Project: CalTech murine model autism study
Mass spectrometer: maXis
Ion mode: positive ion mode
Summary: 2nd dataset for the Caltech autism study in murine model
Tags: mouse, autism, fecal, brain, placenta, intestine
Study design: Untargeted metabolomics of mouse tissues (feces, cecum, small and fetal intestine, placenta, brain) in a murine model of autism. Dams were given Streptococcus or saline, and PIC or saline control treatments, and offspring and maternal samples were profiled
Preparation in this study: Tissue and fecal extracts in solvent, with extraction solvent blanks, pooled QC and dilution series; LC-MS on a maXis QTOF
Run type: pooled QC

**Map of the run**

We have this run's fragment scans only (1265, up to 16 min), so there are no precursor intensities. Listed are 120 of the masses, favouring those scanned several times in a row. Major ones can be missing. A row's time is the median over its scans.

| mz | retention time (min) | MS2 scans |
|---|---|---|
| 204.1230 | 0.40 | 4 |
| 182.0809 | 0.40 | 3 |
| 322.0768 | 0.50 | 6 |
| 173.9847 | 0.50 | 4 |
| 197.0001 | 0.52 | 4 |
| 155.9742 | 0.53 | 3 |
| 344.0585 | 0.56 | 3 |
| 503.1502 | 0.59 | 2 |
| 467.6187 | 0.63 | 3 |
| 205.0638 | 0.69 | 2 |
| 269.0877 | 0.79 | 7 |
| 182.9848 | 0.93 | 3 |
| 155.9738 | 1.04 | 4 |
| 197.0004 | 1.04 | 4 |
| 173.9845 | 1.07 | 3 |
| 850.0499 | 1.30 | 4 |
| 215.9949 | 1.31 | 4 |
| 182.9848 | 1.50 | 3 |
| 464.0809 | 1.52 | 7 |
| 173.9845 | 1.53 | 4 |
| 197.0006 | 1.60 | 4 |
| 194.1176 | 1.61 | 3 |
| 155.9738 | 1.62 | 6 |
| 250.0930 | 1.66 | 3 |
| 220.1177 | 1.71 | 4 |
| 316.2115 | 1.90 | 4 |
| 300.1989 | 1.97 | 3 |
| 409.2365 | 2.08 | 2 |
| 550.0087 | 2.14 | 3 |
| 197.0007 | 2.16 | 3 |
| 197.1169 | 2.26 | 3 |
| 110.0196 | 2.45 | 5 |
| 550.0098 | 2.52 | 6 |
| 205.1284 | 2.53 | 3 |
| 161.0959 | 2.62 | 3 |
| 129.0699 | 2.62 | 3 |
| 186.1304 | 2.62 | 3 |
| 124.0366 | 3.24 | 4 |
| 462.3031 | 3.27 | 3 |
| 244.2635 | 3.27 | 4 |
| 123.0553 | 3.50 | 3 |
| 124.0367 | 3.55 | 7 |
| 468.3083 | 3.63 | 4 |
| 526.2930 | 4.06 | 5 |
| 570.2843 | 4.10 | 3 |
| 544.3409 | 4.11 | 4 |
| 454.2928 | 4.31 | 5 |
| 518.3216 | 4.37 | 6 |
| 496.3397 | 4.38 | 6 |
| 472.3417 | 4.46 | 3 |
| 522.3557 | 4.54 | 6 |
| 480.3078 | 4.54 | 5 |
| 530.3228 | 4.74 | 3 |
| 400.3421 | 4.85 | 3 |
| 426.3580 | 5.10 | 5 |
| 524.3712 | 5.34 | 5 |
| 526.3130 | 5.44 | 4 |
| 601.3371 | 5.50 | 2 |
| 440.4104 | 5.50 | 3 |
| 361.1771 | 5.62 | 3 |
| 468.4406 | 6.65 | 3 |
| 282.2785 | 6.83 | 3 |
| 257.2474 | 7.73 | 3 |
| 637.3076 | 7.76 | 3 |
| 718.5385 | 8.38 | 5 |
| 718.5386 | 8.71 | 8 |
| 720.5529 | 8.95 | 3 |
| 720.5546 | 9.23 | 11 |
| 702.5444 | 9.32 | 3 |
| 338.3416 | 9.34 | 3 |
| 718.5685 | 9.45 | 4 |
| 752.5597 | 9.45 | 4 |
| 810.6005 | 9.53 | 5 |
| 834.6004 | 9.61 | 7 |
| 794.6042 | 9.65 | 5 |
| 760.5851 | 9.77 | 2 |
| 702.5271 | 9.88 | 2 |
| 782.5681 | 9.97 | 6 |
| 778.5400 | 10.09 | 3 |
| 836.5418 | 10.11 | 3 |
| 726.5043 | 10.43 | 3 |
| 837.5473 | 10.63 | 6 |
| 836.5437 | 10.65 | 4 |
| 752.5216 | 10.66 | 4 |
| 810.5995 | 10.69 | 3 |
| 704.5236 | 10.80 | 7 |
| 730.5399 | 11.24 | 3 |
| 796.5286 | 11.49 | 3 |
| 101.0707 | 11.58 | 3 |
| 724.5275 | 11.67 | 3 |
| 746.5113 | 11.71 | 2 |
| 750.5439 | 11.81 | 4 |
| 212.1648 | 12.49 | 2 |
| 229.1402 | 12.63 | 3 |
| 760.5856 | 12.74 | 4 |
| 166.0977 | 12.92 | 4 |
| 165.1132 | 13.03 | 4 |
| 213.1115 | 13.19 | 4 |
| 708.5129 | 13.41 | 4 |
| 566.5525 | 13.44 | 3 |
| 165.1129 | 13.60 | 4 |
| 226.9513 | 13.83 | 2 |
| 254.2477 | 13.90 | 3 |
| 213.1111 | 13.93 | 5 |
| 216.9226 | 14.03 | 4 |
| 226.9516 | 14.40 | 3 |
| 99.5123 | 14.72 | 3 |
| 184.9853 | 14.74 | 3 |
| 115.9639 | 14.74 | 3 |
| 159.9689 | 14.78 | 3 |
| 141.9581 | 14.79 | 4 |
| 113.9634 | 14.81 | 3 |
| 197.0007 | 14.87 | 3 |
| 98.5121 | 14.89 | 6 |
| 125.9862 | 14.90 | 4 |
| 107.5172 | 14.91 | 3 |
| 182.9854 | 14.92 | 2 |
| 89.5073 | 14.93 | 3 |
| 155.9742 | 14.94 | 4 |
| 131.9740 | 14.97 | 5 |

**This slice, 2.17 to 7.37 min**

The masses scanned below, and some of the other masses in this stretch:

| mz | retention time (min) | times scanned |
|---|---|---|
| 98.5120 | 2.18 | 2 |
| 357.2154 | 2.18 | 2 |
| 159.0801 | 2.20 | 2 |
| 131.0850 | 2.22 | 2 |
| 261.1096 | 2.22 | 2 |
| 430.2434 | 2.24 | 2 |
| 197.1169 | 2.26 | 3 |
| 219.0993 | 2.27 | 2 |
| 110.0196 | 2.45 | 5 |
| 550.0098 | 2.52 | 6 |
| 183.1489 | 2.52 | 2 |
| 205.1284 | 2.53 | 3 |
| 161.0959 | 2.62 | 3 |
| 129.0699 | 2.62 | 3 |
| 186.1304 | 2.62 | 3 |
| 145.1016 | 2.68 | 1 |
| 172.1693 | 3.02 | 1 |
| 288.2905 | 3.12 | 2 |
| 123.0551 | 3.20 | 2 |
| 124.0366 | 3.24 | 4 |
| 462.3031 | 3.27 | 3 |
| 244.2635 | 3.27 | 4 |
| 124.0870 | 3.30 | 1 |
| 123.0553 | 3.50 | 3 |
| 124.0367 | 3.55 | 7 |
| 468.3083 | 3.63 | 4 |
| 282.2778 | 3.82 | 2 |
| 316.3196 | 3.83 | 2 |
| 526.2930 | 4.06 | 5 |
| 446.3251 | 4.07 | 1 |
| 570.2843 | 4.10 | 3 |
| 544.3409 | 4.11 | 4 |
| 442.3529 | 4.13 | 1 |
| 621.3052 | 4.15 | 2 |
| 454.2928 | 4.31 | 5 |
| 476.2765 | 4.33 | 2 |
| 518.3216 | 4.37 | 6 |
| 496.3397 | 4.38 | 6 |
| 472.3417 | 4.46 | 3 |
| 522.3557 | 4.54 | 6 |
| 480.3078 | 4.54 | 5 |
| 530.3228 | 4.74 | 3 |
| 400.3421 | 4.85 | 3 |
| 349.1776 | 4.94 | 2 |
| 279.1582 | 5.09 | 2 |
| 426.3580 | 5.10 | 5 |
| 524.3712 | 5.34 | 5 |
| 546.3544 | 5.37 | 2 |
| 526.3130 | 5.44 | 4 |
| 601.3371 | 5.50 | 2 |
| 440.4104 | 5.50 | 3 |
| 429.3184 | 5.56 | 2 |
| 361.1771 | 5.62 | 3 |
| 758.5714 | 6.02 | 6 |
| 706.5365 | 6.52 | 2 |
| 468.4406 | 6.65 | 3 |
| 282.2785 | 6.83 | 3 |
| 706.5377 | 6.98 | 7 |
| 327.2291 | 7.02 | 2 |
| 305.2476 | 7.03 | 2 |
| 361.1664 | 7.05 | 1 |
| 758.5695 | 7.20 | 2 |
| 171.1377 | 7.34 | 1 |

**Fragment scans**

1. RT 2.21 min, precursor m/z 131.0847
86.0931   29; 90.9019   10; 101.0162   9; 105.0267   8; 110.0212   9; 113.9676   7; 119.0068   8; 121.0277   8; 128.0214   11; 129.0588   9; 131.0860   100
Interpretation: The ion is C10H11+. A better scan would help confirm this.

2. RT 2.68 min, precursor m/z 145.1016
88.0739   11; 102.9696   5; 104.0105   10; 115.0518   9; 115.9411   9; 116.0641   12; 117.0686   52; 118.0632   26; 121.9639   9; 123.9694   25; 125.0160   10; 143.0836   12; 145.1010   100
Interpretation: Best ion formula, uncertain: C11H13+. A better scan would help confirm this.

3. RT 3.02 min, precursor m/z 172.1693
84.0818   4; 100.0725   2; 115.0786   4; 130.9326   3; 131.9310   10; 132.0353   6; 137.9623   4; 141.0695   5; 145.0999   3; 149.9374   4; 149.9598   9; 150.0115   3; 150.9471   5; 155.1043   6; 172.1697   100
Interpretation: Best ion formula, uncertain: C10H22NO+.

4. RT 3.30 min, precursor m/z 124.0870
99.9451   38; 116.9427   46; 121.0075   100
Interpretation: Best ion formula, uncertain: C6H10N3+.

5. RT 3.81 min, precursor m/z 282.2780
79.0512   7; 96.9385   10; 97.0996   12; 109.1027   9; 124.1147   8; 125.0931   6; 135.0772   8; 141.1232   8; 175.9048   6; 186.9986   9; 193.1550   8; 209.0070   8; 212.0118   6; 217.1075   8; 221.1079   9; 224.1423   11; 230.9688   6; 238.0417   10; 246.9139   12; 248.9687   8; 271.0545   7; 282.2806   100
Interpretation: Best ion formula, uncertain: C18H36NO+. A better scan would help confirm this.

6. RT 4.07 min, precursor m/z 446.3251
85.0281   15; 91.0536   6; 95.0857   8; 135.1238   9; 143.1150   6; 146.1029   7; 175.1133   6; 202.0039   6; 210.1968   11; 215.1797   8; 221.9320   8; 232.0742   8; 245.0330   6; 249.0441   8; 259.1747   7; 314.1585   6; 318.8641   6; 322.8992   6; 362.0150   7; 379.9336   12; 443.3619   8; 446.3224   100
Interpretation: Fragments with one fitting formula: 95.0857 C7H11+, 91.0536 C7H7+, 85.0281 C4H5O2+. Formula: undetermined. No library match.

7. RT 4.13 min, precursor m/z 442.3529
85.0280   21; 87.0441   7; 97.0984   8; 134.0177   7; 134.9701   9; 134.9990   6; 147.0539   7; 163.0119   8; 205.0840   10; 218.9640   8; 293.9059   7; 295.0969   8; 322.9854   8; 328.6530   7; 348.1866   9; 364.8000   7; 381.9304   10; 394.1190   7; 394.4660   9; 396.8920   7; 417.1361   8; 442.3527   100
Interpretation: Fragments with one fitting formula: 87.0441 C4H7O2+, 85.0280 C4H5O2+. Formula: undetermined. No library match.

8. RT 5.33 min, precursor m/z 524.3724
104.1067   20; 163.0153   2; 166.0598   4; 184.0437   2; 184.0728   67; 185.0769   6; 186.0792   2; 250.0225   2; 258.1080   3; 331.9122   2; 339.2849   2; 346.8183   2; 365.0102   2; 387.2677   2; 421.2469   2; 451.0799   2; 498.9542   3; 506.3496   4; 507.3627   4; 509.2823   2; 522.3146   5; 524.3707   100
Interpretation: LPC 18:0, C26H54NO7P, [M+H]+; lysophosphatidylcholine by its class-specific fragments. The spectrum gives chain length, not branching or attachment site.

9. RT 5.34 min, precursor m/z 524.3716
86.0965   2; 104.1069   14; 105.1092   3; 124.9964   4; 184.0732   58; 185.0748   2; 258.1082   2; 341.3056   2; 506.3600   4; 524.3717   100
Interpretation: Lipid: LPC 18:0 (C26H54NO7P, [M+H]+). The spectrum gives chain length, not branching or attachment site.

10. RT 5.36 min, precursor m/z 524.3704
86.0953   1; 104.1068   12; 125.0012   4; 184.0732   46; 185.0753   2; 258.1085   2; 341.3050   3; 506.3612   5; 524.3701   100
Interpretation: Level 3: LPC 18:0 | C26H54NO7P | [M+H]+.

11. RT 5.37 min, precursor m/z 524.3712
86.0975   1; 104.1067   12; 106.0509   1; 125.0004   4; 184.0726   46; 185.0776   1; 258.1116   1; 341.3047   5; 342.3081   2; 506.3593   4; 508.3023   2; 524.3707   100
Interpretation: Lipid: LPC 18:0 (C26H54NO7P, [M+H]+). The spectrum gives chain length, not branching or attachment site.

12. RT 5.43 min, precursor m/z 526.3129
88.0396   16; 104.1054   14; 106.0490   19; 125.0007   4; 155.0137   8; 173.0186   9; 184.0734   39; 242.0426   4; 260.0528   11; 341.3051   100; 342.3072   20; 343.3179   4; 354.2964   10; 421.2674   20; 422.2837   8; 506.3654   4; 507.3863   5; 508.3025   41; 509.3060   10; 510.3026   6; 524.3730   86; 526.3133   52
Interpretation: [M+H]+ of LPS 18:0, C24H48NO9P.

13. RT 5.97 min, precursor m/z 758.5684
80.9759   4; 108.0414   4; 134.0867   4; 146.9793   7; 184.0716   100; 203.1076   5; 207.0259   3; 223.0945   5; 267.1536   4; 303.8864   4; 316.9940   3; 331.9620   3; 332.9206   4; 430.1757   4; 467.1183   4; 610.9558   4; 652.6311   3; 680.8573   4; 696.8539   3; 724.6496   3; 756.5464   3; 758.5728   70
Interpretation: Best ion formula, uncertain: C42H81NO8P+.

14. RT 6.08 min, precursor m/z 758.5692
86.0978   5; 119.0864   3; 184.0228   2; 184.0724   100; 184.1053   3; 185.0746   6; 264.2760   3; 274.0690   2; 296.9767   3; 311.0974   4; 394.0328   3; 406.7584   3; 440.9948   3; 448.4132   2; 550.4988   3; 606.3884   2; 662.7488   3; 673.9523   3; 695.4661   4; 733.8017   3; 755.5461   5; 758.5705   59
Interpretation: [M+H]+ of PC 34:2, C42H80NO8P (rule-based lipid annotation).

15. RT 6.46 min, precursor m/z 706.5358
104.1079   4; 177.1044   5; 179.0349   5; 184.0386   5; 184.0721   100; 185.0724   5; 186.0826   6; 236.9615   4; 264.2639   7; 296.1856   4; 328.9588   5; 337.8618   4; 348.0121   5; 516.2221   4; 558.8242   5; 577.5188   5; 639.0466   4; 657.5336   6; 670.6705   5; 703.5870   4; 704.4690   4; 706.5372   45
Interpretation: Peaks explained: 577.5188 C37H69O4+, 184.0386 C11H6NO2+. PC 30:0, C38H76NO8P, [M+H]+; phosphatidylcholine by its class-specific fragments. Sum composition; the individual chains are not resolved.

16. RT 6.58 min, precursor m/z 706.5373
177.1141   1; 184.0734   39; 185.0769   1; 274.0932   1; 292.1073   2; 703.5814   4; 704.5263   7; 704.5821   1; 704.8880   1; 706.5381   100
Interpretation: Level 3: PC 30:0 | C38H76NO8P | [M+H]+. Sum composition; the individual chains are not resolved.

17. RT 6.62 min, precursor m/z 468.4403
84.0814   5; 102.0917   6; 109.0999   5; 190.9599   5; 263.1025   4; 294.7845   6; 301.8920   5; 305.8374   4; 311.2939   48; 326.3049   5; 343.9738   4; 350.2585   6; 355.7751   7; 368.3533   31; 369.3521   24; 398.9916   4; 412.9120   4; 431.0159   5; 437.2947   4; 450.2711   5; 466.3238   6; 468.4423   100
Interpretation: The ion is C29H58NO3+.
Possible structures for C29H57NO3 [M+H]+ (probability): CCCCCCCCCCCCCCCCCC(=O)OCCN1C(C)(C)CC(O)CC1(C)C, p=14% | other, p=86%

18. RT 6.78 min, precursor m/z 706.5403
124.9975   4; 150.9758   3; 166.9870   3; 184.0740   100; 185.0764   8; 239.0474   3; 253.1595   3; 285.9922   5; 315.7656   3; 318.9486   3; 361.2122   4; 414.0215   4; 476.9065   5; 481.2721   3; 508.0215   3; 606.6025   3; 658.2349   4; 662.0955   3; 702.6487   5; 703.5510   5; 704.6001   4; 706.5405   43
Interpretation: Fragments are those of a phosphatidylcholine. Mass fits PC 30:0, C38H76NO8P, as [M+H]+. Only the total of carbons and double bonds is known.

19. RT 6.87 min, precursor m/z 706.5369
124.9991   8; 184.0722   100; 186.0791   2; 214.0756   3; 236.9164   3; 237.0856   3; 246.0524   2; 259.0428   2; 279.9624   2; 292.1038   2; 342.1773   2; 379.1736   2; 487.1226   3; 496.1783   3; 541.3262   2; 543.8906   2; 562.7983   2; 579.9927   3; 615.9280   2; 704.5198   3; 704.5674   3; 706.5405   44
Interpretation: phosphatidylcholine; PC 30:0; C38H76NO8P; [M+H]+. Only the total of carbons and double bonds is known.

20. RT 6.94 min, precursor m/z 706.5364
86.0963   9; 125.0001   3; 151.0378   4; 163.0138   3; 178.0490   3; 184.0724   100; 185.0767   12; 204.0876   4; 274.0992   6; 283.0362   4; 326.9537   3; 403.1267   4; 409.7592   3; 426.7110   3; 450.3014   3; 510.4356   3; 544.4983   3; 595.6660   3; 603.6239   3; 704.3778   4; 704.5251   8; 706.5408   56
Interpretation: PC 30:0, C38H76NO8P, [M+H]+; phosphatidylcholine by its class-specific fragments. Sum composition; the individual chains are not resolved.

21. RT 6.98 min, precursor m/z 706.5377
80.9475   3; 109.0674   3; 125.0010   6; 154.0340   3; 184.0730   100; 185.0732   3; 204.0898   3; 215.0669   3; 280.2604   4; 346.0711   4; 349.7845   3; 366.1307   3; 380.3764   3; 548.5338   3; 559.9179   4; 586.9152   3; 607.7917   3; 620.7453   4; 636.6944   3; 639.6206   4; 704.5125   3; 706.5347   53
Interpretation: Fragments are those of a phosphatidylcholine. Mass fits PC 30:0, C38H76NO8P, as [M+H]+. Sum composition; the individual chains are not resolved.

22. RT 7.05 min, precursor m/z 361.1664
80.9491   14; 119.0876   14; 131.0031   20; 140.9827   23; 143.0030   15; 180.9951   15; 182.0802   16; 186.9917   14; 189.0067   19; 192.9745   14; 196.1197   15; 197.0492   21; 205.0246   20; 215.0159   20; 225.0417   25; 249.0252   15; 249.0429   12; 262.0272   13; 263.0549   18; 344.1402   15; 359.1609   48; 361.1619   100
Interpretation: Precursor loses NH3 to 344.1402. Formula: undetermined. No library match.

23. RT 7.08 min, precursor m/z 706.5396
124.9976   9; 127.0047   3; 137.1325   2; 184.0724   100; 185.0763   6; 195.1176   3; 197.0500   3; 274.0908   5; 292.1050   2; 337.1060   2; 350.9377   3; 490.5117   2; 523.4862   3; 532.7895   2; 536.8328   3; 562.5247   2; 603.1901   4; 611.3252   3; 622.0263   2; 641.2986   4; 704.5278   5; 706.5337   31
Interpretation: Fragments are those of a phosphatidylcholine. Mass fits PC 30:0, C38H76NO8P, as [M+H]+. Only the total of carbons and double bonds is known.

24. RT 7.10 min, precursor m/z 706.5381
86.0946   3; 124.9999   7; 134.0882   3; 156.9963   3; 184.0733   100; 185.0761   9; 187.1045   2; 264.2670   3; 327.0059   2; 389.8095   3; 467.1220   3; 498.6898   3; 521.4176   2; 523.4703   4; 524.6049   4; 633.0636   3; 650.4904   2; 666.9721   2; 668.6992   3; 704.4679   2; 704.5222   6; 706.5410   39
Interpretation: Fragment formulas: 184.0733 C5H15NO4P+, 124.9999 C2H6O4P+. phosphatidylcholine; PC 30:0; C38H76NO8P; [M+H]+.

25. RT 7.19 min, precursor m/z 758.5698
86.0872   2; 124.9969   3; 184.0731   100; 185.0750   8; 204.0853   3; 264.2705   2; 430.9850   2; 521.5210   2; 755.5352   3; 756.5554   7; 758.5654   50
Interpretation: [M+H]+ of PC 34:2, C42H80NO8P (rule-based lipid annotation). Only the total of carbons and double bonds is known.

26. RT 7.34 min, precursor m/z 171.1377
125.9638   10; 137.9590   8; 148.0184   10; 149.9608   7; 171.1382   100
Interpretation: Likely formula C10H18O2 ([M+H]+, ion C10H19O2+).

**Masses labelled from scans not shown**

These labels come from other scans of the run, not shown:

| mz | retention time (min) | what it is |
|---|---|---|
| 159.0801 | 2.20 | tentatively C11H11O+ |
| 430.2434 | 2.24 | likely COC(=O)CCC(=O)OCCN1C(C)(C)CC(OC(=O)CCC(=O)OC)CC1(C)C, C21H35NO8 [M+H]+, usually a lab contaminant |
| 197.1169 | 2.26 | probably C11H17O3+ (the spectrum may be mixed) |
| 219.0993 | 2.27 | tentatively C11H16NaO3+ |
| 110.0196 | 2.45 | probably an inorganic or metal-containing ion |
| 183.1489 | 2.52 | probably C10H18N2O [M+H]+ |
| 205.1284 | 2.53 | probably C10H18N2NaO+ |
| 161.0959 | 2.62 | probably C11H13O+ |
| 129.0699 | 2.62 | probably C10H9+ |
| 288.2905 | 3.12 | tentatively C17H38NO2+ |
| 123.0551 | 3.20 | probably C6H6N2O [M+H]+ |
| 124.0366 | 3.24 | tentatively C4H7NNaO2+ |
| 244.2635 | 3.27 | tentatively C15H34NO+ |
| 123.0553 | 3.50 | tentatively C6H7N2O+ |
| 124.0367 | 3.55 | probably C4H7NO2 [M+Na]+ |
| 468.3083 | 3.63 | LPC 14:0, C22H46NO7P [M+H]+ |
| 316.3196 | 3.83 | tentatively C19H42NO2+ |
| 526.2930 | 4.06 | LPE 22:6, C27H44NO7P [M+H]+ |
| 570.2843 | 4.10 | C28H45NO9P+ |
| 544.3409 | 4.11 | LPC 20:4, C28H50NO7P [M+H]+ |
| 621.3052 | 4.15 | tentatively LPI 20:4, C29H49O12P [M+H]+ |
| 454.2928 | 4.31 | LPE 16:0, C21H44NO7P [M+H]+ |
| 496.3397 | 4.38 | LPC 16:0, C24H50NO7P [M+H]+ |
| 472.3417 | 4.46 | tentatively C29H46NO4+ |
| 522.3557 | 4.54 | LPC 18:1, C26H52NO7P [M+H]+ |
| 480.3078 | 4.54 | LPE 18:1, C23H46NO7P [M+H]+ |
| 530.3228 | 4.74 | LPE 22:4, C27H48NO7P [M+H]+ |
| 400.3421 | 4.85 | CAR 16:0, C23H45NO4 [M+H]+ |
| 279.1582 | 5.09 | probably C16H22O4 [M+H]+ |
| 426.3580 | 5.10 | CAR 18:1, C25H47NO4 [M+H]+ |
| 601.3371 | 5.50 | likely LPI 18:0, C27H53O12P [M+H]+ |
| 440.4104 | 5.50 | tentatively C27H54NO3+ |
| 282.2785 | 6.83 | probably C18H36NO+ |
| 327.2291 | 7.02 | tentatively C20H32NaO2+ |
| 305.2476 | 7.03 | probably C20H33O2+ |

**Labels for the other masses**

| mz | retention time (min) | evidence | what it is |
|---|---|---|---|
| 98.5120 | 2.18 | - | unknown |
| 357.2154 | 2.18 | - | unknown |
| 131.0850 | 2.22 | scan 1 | probably C10H11+ |
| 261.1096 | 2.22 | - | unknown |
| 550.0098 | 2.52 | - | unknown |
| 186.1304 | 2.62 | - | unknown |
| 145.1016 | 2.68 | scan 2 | tentatively C11H13+ |
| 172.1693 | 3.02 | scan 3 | tentatively C10H22NO+ |
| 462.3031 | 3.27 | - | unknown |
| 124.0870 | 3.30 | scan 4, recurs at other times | tentatively C6H10N3+ (perhaps background, or a peak's tail) |
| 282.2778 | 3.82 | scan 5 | tentatively C18H36NO+ |
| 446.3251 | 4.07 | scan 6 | unknown |
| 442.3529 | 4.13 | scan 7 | unknown |
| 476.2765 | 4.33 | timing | probably [M+Na]+ of the molecule that gives 454.2928 (LPE 16:0) |
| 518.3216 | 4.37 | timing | probably [M+Na]+ of the molecule that gives 496.3397 (LPC 16:0) |
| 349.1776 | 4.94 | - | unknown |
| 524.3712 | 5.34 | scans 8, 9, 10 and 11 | LPC 18:0, C26H54NO7P [M+H]+ |
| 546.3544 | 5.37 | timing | probably [M+Na]+ of the molecule that gives 524.3712 (LPC 18:0) |
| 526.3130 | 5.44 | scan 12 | LPS 18:0, C24H48NO9P [M+H]+ |
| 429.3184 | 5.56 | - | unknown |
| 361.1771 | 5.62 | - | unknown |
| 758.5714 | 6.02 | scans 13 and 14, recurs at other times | PC 34:2, C42H80NO8P [M+H]+ (perhaps background, or a peak's tail) |
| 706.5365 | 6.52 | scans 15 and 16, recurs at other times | PC 30:0, C38H76NO8P [M+H]+ (perhaps background, or a peak's tail) |
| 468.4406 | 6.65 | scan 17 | C29H58NO3+ |
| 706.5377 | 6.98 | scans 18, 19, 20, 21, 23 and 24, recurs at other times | PC 30:0, C38H76NO8P [M+H]+ (perhaps background, or a peak's tail) |
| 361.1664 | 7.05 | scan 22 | unknown |
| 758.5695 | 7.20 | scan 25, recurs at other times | PC 34:2, C42H80NO8P [M+H]+ (perhaps background, or a peak's tail) |
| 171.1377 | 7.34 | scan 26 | probably C10H18O2 [M+H]+ |

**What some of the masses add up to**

- At 4.31 min, 2 masses probably come from one molecule, LPE 16:0 (C21H44NO7P): 454.2928 [M+H]+ and 476.2765 [M+Na]+.
- At 4.38 min, 2 masses probably come from one molecule, LPC 16:0 (C24H50NO7P): 496.3397 [M+H]+ and 518.3216 [M+Na]+.
- At 5.34 min, 2 masses probably come from one molecule, LPC 18:0 (C26H54NO7P): 524.3712 [M+H]+ and 546.3544 [M+Na]+.